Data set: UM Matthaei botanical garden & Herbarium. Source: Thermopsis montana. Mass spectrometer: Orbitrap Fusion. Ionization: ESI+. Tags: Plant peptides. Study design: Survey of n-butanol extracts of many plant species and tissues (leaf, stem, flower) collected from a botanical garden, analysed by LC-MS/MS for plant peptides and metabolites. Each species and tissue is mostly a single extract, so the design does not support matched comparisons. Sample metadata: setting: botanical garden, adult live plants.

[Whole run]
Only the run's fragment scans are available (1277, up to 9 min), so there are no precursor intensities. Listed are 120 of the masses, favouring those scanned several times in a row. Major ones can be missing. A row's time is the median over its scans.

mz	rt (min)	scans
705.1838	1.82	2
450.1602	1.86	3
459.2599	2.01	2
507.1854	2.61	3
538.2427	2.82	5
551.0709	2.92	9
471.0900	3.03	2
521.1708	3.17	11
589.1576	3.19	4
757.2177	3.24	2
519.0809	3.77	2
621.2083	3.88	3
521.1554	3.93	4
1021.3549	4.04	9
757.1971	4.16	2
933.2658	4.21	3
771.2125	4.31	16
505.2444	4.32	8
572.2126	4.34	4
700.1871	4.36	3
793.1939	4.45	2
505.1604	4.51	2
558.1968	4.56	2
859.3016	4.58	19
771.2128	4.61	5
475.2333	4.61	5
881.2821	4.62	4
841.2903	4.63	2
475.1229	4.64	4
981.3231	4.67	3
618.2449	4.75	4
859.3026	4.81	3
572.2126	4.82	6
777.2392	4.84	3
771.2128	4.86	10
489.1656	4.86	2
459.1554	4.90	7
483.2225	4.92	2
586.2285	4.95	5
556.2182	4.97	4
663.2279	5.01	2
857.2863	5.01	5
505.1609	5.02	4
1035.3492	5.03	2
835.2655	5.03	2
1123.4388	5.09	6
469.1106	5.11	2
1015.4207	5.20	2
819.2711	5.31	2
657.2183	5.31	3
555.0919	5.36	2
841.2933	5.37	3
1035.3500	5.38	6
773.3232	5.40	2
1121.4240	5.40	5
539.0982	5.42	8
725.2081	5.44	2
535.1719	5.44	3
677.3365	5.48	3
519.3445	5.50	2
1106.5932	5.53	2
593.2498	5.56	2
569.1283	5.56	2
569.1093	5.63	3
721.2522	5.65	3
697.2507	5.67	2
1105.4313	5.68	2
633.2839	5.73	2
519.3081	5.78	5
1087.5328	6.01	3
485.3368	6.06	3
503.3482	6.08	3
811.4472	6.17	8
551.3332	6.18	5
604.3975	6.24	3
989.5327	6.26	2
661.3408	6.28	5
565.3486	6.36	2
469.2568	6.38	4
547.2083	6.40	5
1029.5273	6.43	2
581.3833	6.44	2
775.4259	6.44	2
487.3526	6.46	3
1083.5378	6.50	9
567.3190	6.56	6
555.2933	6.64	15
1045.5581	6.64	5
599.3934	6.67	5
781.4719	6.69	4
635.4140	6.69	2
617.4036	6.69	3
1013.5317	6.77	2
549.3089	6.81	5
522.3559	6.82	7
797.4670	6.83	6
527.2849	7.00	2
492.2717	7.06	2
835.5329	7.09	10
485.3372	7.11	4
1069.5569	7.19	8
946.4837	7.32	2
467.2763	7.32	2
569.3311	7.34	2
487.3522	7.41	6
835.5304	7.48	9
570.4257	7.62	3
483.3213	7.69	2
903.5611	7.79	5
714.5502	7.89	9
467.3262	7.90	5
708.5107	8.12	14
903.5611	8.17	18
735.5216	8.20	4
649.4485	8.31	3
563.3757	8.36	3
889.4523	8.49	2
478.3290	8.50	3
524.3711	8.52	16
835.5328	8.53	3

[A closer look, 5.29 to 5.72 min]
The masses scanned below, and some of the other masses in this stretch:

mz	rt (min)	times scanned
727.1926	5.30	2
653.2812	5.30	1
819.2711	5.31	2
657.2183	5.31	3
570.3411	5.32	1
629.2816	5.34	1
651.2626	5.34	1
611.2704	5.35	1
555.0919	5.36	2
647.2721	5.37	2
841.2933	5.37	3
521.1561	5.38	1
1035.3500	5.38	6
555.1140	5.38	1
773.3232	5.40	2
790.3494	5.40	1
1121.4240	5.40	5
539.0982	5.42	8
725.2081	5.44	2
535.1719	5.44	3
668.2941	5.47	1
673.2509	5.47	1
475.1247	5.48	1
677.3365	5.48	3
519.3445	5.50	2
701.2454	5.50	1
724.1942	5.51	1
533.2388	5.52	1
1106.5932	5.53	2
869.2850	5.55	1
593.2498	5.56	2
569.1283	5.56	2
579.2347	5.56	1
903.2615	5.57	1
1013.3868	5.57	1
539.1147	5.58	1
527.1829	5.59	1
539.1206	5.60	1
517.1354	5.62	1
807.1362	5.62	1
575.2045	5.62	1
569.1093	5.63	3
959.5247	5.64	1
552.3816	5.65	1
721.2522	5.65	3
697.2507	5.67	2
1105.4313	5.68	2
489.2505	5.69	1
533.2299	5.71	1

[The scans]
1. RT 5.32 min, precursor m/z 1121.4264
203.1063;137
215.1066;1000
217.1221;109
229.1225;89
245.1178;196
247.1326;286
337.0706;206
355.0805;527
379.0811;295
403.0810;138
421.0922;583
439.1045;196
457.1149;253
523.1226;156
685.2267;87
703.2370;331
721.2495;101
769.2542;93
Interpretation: Likely formula C25H36O14 ([2M+H]+, ion C50H73O28+). Class: Organooxygen compounds. Another ion of the same compound would help confirm this.
Annotated peaks: m/z 203.1063 C13H15O2+; m/z 215.1066 C14H15O2+; m/z 217.1221 C14H17O2+; m/z 229.1225 C15H17O2+; m/z 245.1178 C15H17O3+; m/z 247.1326 C15H19O3+; m/z 337.0706 C19H13O6+; m/z 355.0805 C19H15O7+; m/z 379.0811 C21H15O7+; m/z 403.0810 C23H15O7+; m/z 421.0922 C23H17O8+; m/z 439.1045 C23H19O9+; m/z 457.1149 C23H21O10+; m/z 769.2542 C35H45O19+

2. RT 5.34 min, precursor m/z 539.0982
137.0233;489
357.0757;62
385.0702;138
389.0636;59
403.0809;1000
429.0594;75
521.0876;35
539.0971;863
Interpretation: Likely formula C30H18O10 ([M+H]+, ion C30H19O10+).
Structure candidates for C30H18O10 [M+H]+, most likely first: O=C1C(=C(C(=C2Oc3cc(O)ccc3C2=O)c2ccc(O)c(O)c2)c2ccc(O)c(O)c2)Oc2cc(O)ccc21 12%; none of these 88%
Annotated peaks: m/z 137.0233 C7H5O3+; m/z 357.0757 C22H13O5+; m/z 385.0702 C23H13O6+; m/z 403.0809 C23H15O7+; m/z 429.0594 C24H13O8+; m/z 539.0971 C30H19O10+ precursor

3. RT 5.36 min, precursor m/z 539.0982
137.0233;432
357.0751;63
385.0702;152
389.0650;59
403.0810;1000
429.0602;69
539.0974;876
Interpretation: Likely formula C30H18O10 ([M+H]+, ion C30H19O10+).
Structure candidates for C30H18O10 [M+H]+, most likely first: O=C1C(=C(C(=C2Oc3cc(O)ccc3C2=O)c2ccc(O)c(O)c2)c2ccc(O)c(O)c2)Oc2cc(O)ccc21 12%; none of these 88%
Annotated peaks: m/z 137.0233 C7H5O3+; m/z 357.0751 C22H13O5+; m/z 385.0702 C23H13O6+; m/z 389.0650 C22H13O7+; m/z 403.0810 C23H15O7+; m/z 429.0602 C24H13O8+; m/z 539.0974 C30H19O10+ precursor

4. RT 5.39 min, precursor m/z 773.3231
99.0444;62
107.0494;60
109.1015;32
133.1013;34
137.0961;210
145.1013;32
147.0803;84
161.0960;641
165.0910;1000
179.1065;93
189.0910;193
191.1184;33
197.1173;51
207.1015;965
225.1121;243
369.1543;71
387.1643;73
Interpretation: Ion formula probably C36H53O18+.
Annotated peaks: m/z 99.0444 C5H7O2+; m/z 107.0494 C7H7O+; m/z 137.0961 C9H13O+; m/z 147.0803 C10H11O+; m/z 161.0960 C11H13O+; m/z 165.0910 C10H13O2+; m/z 179.1065 C11H15O2+; m/z 189.0910 C12H13O2+; m/z 197.1173 C11H17O3+; m/z 207.1015 C12H15O3+; m/z 225.1121 C12H17O4+; m/z 369.1543 C18H25O8+; m/z 387.1643 C18H27O9+

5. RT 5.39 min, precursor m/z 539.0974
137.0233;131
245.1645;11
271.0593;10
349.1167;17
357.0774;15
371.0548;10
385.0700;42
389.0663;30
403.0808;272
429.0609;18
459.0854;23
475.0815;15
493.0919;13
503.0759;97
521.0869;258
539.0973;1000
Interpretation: Likely formula C30H18O10 ([M+H]+, ion C30H19O10+).
Structure candidates for C30H18O10 [M+H]+, most likely first: O=C1C(=C(C(=C2Oc3cc(O)ccc3C2=O)c2ccc(O)c(O)c2)c2ccc(O)c(O)c2)Oc2cc(O)ccc21 12%; none of these 88%
Annotated peaks: m/z 137.0233 C7H5O3+; m/z 357.0774 C22H13O5+; m/z 385.0700 C23H13O6+; m/z 389.0663 C22H13O7+; m/z 403.0808 C23H15O7+; m/z 429.0609 C24H13O8+; m/z 459.0854 C29H15O6+ (loss of CH4O4); m/z 475.0815 C29H15O7+ (loss of CH2O2 + H2O); m/z 493.0919 C29H17O8+ (loss of CH2O2); m/z 521.0869 C30H17O9+ (loss of H2O); m/z 539.0973 C30H19O10+ precursor

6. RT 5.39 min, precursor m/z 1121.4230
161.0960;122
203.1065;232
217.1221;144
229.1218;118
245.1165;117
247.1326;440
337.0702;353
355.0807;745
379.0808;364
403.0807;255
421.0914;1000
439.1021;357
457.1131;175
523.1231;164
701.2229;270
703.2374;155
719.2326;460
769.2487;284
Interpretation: Likely formula C25H36O14 ([2M+H]+, ion C50H73O28+). Another ion of the same compound would help confirm this.
Annotated peaks: m/z 161.0960 C11H13O+; m/z 203.1065 C13H15O2+; m/z 217.1221 C14H17O2+; m/z 229.1218 C15H17O2+; m/z 245.1165 C15H17O3+; m/z 247.1326 C15H19O3+; m/z 337.0702 C19H13O6+; m/z 355.0807 C19H15O7+; m/z 379.0808 C21H15O7+; m/z 403.0807 C23H15O7+; m/z 421.0914 C23H17O8+; m/z 439.1021 C23H19O9+; m/z 457.1131 C23H21O10+; m/z 769.2487 C24H49O27+

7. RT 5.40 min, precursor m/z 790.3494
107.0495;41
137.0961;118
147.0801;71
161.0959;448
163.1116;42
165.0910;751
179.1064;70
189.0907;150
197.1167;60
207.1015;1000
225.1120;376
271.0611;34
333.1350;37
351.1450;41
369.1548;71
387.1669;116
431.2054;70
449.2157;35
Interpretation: Ion formula probably C36H56NO18+.
Annotated peaks: m/z 107.0495 C7H7O+; m/z 137.0961 C9H13O+; m/z 147.0801 C10H11O+; m/z 161.0959 C11H13O+; m/z 163.1116 C11H15O+; m/z 165.0910 C10H13O2+; m/z 179.1064 C11H15O2+; m/z 189.0907 C12H13O2+; m/z 197.1167 C11H17O3+; m/z 207.1015 C12H15O3+; m/z 225.1120 C12H17O4+; m/z 351.1450 C18H23O7+; m/z 369.1548 C18H25O8+; m/z 387.1669 C18H27O9+; m/z 431.2054 C24H31O7+

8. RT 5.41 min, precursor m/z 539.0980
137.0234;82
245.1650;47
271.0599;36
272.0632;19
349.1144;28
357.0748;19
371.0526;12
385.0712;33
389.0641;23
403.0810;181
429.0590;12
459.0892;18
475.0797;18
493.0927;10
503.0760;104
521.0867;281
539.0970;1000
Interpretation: Likely formula C30H18O10 ([M+H]+, ion C30H19O10+).
Structure candidates for C30H18O10 [M+H]+, most likely first: Cladofulvin, Cc1cc2c(c(O)c1-c1c(C)cc(O)c3c1C(=O)c1ccc(O)c(O)c1C3=O)C(=O)c1c(ccc(O)c1O)C2=O 10%; none of these 90%
Annotated peaks: m/z 137.0234 C7H5O3+; m/z 271.0599 C15H11O5+; m/z 357.0748 C22H13O5+; m/z 385.0712 C23H13O6+; m/z 389.0641 C22H13O7+; m/z 403.0810 C23H15O7+; m/z 429.0590 C24H13O8+; m/z 475.0797 C29H15O7+ (loss of CH2O2 + H2O); m/z 521.0867 C30H17O9+ (loss of H2O); m/z 539.0970 C30H19O10+ precursor

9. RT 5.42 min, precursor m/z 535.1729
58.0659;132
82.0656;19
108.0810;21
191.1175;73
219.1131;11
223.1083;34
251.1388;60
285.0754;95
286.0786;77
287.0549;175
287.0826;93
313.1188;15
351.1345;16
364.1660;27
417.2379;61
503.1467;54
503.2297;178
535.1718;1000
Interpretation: Neutral losses: CH4O to 503.1467. By mass alone: 108.0810 C7H10N+, 82.0656 C5H8N+, 58.0659 C3H8N+.

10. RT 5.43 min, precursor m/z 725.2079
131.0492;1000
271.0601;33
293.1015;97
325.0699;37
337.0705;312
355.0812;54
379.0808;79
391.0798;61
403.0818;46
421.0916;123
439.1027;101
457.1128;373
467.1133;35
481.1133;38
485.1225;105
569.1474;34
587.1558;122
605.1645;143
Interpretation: Likely formula C36H36O16 ([M+H]+, ion C36H37O16+).
Structure candidates for C36H36O16 [M+H]+, most likely first: O=C(C=Cc1ccccc1)OC1C(c2c(O)c(C3OC(CO)C(O)C(O)C3O)c(O)c3c(=O)cc(-c4ccc(O)cc4)oc23)OC(CO)C(O)C1O (in silico) 9%; O=C(C=Cc1ccccc1)OC1C(c2c(O)c(C3OC(CO)C(O)C(O)C3O)c3oc(-c4ccc(O)cc4)cc(=O)c3c2O)OC(CO)C(O)C1O (in silico) 5%; none of these 86%
Annotated peaks: m/z 131.0492 C9H7O+; m/z 293.1015 C15H17O6+; m/z 337.0705 C19H13O6+; m/z 355.0812 C19H15O7+; m/z 379.0808 C21H15O7+; m/z 391.0798 C22H15O7+; m/z 403.0818 C23H15O7+; m/z 421.0916 C23H17O8+; m/z 439.1027 C23H19O9+; m/z 457.1128 C23H21O10+; m/z 485.1225 C28H21O8+; m/z 587.1558 C32H27O11+; m/z 605.1645 C32H29O12+

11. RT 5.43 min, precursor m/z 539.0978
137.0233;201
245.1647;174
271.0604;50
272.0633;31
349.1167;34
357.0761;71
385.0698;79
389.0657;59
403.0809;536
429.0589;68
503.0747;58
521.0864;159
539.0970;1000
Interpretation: Likely formula C30H18O10 ([M+H]+, ion C30H19O10+).
Structure candidates for C30H18O10 [M+H]+, most likely first: O=C1C(=C(C(=C2Oc3cc(O)ccc3C2=O)c2ccc(O)c(O)c2)c2ccc(O)c(O)c2)Oc2cc(O)ccc21 12%; none of these 88%
Annotated peaks: m/z 137.0233 C7H5O3+; m/z 271.0604 C15H11O5+; m/z 357.0761 C22H13O5+; m/z 385.0698 C23H13O6+; m/z 389.0657 C22H13O7+; m/z 403.0809 C23H15O7+; m/z 429.0589 C24H13O8+; m/z 521.0864 C30H17O9+ (loss of H2O); m/z 539.0970 C30H19O10+ precursor

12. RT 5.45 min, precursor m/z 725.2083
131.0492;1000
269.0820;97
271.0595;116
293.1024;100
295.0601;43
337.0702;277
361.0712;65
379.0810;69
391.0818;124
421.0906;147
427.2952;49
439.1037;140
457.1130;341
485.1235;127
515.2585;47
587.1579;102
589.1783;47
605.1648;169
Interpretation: Likely formula C36H36O16 ([M+H]+, ion C36H37O16+). Class: Flavonoids.
Structure candidates for C36H36O16 [M+H]+, most likely first: O=C(C=Cc1ccccc1)OC1C(c2c(O)c(C3OC(CO)C(O)C(O)C3O)c(O)c3c(=O)cc(-c4ccc(O)cc4)oc23)OC(CO)C(O)C1O (in silico) 9%; O=C(C=Cc1ccccc1)OC1C(c2c(O)c(C3OC(CO)C(O)C(O)C3O)c3oc(-c4ccc(O)cc4)cc(=O)c3c2O)OC(CO)C(O)C1O (in silico) 5%; none of these 86%
Annotated peaks: m/z 131.0492 C9H7O+; m/z 269.0820 C16H13O4+; m/z 271.0595 C15H11O5+; m/z 293.1024 C15H17O6+; m/z 295.0601 C17H11O5+; m/z 337.0702 C19H13O6+; m/z 361.0712 C21H13O6+; m/z 379.0810 C21H15O7+; m/z 391.0818 C22H15O7+; m/z 421.0906 C23H17O8+; m/z 439.1037 C23H19O9+; m/z 457.1130 C23H21O10+; m/z 485.1235 C28H21O8+; m/z 587.1579 C32H27O11+; m/z 605.1648 C32H29O12+

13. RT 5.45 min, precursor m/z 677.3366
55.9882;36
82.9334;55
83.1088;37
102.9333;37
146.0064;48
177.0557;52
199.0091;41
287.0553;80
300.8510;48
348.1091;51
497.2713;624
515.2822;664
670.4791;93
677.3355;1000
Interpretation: Neutral losses: C6H10O5 to 515.2822, C6H12O6 to 497.2713.

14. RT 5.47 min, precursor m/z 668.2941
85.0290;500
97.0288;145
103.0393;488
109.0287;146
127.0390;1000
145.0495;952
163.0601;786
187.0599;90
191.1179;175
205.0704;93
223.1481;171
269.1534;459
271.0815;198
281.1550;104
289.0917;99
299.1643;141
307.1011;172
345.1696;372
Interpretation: By mass alone: 109.0287 C6H5O2+, 103.0393 C4H7O3+, 97.0288 C5H5O2+, 85.0290 C4H5O2+. Tentative formulas, best first: C32H46NO14+, score 0.12.

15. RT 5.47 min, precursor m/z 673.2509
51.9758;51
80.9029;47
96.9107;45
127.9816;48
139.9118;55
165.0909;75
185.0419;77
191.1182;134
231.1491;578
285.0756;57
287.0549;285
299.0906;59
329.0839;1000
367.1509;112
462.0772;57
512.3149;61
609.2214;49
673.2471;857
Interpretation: Ion formula probably C35H37N4O10+. This scan alone may not settle the call.
Annotated peaks: m/z 165.0909 C10H13O2+; m/z 191.1182 C11H15N2O+; m/z 231.1491 C14H19N2O+; m/z 285.0756 C16H13O5+; m/z 287.0549 C15H11O6+; m/z 367.1509 C17H23N2O7+; m/z 673.2471 C35H37N4O10+ precursor

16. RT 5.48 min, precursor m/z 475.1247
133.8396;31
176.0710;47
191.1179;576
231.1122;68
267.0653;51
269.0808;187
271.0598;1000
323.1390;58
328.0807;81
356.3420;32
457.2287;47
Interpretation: Ion formula probably C23H23O11+. This scan alone may not settle the call.
Annotated peaks: m/z 267.0653 C16H11O4+; m/z 269.0808 C16H13O4+; m/z 271.0598 C15H11O5+

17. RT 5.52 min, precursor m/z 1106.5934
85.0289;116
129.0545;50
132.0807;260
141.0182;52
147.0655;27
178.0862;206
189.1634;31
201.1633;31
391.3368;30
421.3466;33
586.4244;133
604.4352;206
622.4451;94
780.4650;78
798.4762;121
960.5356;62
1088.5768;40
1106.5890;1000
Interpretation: Neutral losses: C6H10O4 to 960.5356. By mass alone: 132.0807 C9H10N+, 85.0289 C4H5O2+.

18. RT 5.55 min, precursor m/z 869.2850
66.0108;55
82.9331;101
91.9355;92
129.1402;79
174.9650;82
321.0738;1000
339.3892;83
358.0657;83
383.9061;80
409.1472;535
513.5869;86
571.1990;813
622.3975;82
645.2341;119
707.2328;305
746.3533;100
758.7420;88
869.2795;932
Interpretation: Likely formula C41H50O19 ([M+Na]+, ion C41H50NaO19+). Another ion of the same compound would help confirm this.
Annotated peaks: m/z 321.0738 C17H14NaO5+; m/z 409.1472 C18H26NaO9+; m/z 707.2328 C35H40NaO14+; m/z 869.2795 C41H50NaO19+ precursor

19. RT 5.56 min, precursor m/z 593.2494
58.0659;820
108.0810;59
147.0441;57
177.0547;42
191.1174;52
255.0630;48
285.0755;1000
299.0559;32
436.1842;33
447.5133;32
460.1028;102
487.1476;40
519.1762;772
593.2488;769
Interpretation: By mass alone: 108.0810 C7H10N+, 58.0659 C3H8N+.

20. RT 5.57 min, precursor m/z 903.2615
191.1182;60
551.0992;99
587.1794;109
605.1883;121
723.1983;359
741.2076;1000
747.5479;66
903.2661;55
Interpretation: Ion formula probably C33H52NaO27+. Another ion of the same compound would help confirm this.
Annotated peaks: m/z 605.1883 C20H38NaO19+; m/z 723.1983 C27H40NaO21+; m/z 741.2076 C27H42NaO22+; m/z 903.2661 C33H52NaO27+ precursor

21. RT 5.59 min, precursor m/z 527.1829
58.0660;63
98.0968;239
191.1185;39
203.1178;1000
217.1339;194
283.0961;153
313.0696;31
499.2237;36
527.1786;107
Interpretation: By mass alone: 98.0968 C6H12N+, 58.0660 C3H8N+.

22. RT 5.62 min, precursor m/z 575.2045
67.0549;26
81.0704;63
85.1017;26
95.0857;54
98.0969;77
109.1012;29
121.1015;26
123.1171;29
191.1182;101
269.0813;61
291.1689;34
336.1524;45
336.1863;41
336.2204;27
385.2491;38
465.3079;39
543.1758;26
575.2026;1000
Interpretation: By mass alone: 123.1171 C9H15+, 121.1015 C9H13+, 109.1012 C8H13+, 98.0969 C6H12N+, 95.0857 C7H11+, 85.1017 C6H13+, 81.0704 C6H9+, 67.0549 C5H7+.

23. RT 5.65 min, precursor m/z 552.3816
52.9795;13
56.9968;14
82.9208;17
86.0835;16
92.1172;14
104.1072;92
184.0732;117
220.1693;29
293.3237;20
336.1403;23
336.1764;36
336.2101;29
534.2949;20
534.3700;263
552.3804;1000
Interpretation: Neutral losses: H2O to 534.3700. By mass alone: 104.1072 C5H14NO+, 56.9968 C2HO2+. Commonly read as 104.1072 (choline), though other structures fit.

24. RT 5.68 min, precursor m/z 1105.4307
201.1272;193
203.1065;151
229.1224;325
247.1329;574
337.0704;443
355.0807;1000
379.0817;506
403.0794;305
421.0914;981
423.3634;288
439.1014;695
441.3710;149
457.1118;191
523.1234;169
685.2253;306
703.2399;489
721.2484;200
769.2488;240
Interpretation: No annotation.

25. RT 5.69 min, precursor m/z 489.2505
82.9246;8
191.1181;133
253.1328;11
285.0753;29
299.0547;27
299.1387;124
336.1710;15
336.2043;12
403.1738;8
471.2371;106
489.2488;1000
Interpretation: Ion formula probably C28H33N4O4+.
Structure candidates for C28H32N4O4 [M+H]+, most likely first: CCc1noc(C)c1C(=O)N1CCOc2ccc(CN3CCCC(C(=O)c4cccnc4)C3)cc2C1 11%; none of these 89%
Annotated peaks: m/z 191.1181 C11H15N2O+; m/z 253.1328 C16H17N2O+; m/z 285.0753 C14H11N3O4+•; m/z 299.1387 C17H19N2O3+; m/z 336.1710 C20H22N3O2+; m/z 471.2371 C28H31N4O3+ (loss of H2O); m/z 489.2488 C28H33N4O4+ precursor

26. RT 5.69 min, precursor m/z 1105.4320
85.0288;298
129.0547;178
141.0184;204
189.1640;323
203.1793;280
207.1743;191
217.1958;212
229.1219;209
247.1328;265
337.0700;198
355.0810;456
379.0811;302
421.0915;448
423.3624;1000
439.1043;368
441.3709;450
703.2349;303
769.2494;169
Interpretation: By mass alone: 129.0547 C6H9O3+, 85.0288 C4H5O2+.

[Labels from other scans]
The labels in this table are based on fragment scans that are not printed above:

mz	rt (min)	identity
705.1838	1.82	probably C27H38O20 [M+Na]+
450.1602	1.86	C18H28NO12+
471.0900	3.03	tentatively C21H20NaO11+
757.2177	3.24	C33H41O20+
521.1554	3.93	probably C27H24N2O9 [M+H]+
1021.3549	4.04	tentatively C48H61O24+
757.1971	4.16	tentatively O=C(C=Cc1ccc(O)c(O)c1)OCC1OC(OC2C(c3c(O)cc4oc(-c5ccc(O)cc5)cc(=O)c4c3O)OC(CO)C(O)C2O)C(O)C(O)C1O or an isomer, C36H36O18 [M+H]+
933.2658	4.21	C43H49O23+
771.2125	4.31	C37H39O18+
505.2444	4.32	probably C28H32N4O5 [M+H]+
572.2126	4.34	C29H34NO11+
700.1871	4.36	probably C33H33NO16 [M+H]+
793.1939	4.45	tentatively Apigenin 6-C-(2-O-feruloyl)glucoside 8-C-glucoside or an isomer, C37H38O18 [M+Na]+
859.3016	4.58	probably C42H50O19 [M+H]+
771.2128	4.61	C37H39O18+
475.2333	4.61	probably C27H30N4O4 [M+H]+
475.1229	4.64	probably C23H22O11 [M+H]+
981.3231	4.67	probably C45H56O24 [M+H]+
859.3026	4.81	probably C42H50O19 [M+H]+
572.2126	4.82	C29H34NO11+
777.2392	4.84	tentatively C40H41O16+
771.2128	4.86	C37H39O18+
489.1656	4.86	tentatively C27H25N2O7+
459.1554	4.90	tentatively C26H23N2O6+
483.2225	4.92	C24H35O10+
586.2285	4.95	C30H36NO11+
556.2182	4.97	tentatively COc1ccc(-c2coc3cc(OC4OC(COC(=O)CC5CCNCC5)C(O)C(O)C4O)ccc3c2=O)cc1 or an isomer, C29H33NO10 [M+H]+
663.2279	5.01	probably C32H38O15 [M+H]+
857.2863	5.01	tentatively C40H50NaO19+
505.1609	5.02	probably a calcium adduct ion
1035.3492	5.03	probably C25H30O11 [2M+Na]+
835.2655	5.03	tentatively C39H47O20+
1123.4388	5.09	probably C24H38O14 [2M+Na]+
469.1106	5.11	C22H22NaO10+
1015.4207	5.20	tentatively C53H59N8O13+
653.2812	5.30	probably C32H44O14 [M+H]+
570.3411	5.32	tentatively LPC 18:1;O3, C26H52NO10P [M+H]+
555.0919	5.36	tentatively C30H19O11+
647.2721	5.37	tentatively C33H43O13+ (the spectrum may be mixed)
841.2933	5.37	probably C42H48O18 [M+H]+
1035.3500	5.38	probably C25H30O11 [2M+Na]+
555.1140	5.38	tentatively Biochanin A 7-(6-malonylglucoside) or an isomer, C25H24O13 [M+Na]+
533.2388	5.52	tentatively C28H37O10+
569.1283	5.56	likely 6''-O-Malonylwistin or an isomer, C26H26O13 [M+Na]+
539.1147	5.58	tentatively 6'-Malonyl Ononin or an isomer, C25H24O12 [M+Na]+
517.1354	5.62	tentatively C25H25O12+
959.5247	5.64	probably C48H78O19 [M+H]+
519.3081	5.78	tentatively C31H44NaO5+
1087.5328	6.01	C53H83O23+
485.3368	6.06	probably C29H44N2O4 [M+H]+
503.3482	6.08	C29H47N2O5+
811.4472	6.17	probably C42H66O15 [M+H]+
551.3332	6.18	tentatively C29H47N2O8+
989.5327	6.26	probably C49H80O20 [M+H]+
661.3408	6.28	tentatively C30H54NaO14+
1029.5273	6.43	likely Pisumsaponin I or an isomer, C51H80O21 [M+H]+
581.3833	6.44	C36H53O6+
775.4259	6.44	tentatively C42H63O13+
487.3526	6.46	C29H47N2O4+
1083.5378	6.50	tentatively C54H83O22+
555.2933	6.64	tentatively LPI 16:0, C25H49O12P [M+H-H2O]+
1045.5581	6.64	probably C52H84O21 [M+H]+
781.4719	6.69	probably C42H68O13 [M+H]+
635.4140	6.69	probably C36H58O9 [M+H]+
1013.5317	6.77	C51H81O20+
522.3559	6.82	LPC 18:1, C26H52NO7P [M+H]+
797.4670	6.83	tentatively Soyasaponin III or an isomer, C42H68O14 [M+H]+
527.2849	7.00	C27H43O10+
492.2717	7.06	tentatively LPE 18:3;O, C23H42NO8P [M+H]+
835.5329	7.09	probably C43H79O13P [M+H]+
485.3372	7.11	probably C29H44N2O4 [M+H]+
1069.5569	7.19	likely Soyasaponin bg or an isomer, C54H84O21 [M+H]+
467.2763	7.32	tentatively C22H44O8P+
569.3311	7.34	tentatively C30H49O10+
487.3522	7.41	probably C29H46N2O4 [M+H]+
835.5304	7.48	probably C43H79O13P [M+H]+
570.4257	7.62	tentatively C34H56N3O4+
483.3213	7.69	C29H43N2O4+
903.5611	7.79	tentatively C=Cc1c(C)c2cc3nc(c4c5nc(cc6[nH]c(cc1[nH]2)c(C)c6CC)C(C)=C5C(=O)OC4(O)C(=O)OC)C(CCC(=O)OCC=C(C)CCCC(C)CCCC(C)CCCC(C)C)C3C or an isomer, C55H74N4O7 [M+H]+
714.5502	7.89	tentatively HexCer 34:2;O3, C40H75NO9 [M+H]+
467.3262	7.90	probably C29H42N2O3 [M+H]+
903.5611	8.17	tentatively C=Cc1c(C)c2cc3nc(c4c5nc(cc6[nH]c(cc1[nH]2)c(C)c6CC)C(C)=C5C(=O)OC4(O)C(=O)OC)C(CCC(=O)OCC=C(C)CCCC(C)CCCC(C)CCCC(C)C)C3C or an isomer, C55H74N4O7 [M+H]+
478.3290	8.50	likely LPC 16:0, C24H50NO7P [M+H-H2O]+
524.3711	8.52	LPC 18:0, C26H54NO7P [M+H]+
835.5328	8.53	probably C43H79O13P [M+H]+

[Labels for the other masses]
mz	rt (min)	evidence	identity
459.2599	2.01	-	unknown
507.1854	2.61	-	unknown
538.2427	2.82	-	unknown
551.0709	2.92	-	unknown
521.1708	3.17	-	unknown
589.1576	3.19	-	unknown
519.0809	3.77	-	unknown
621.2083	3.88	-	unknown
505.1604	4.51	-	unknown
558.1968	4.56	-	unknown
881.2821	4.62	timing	probably [M+Na]+ of the molecule that gives 859.3016 (C42H50O19)
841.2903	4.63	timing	probably [M+H-H2O]+ of the molecule that gives 859.3016 (C42H50O19)
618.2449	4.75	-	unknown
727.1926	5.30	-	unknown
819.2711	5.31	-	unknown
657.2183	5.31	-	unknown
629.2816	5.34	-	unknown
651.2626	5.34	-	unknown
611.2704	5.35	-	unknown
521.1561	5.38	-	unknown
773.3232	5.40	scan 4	tentatively C36H53O18+
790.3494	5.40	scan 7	tentatively C36H56NO18+
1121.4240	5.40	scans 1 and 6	probably C25H36O14 [2M+H]+
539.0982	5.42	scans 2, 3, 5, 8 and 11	probably C30H18O10 [M+H]+
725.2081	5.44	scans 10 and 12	probably C36H36O16 [M+H]+
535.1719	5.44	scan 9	unknown
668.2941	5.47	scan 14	unknown
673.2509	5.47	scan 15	tentatively C35H37N4O10+
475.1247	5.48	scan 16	tentatively C23H23O11+
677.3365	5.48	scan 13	unknown
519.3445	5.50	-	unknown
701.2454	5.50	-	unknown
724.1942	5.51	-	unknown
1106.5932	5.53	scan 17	unknown
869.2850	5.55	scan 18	probably C41H50O19 [M+Na]+
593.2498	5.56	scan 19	unknown
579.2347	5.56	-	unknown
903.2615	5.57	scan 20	tentatively C33H52NaO27+
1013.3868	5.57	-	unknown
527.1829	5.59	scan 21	unknown
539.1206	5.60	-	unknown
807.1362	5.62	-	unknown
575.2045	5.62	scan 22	unknown
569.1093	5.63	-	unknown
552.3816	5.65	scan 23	unknown
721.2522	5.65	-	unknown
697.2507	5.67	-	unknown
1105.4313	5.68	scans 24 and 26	unknown
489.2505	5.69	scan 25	tentatively C28H33N4O4+
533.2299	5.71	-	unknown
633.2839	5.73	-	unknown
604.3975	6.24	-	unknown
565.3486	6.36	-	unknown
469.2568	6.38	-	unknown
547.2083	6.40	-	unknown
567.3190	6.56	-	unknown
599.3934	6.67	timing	probably [M+H-2H2O]+ of the molecule that gives 635.4140 (C36H58O9)
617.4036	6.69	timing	probably [M+H-H2O]+ of the molecule that gives 635.4140 (C36H58O9)
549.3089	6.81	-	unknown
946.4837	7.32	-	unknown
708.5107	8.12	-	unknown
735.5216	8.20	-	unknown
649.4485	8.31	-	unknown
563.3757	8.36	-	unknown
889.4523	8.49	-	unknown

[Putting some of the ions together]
- At 4.58 min, 3 masses probably come from one molecule, C42H50O19: 859.3016 [M+H]+, 881.2821 [M+Na]+ and 841.2903 [M+H-H2O]+.
- At 6.69 min, 3 masses probably come from one molecule, C36H58O9: 635.4140 [M+H]+, 617.4036 [M+H-H2O]+ and 599.3934 [M+H-2H2O]+.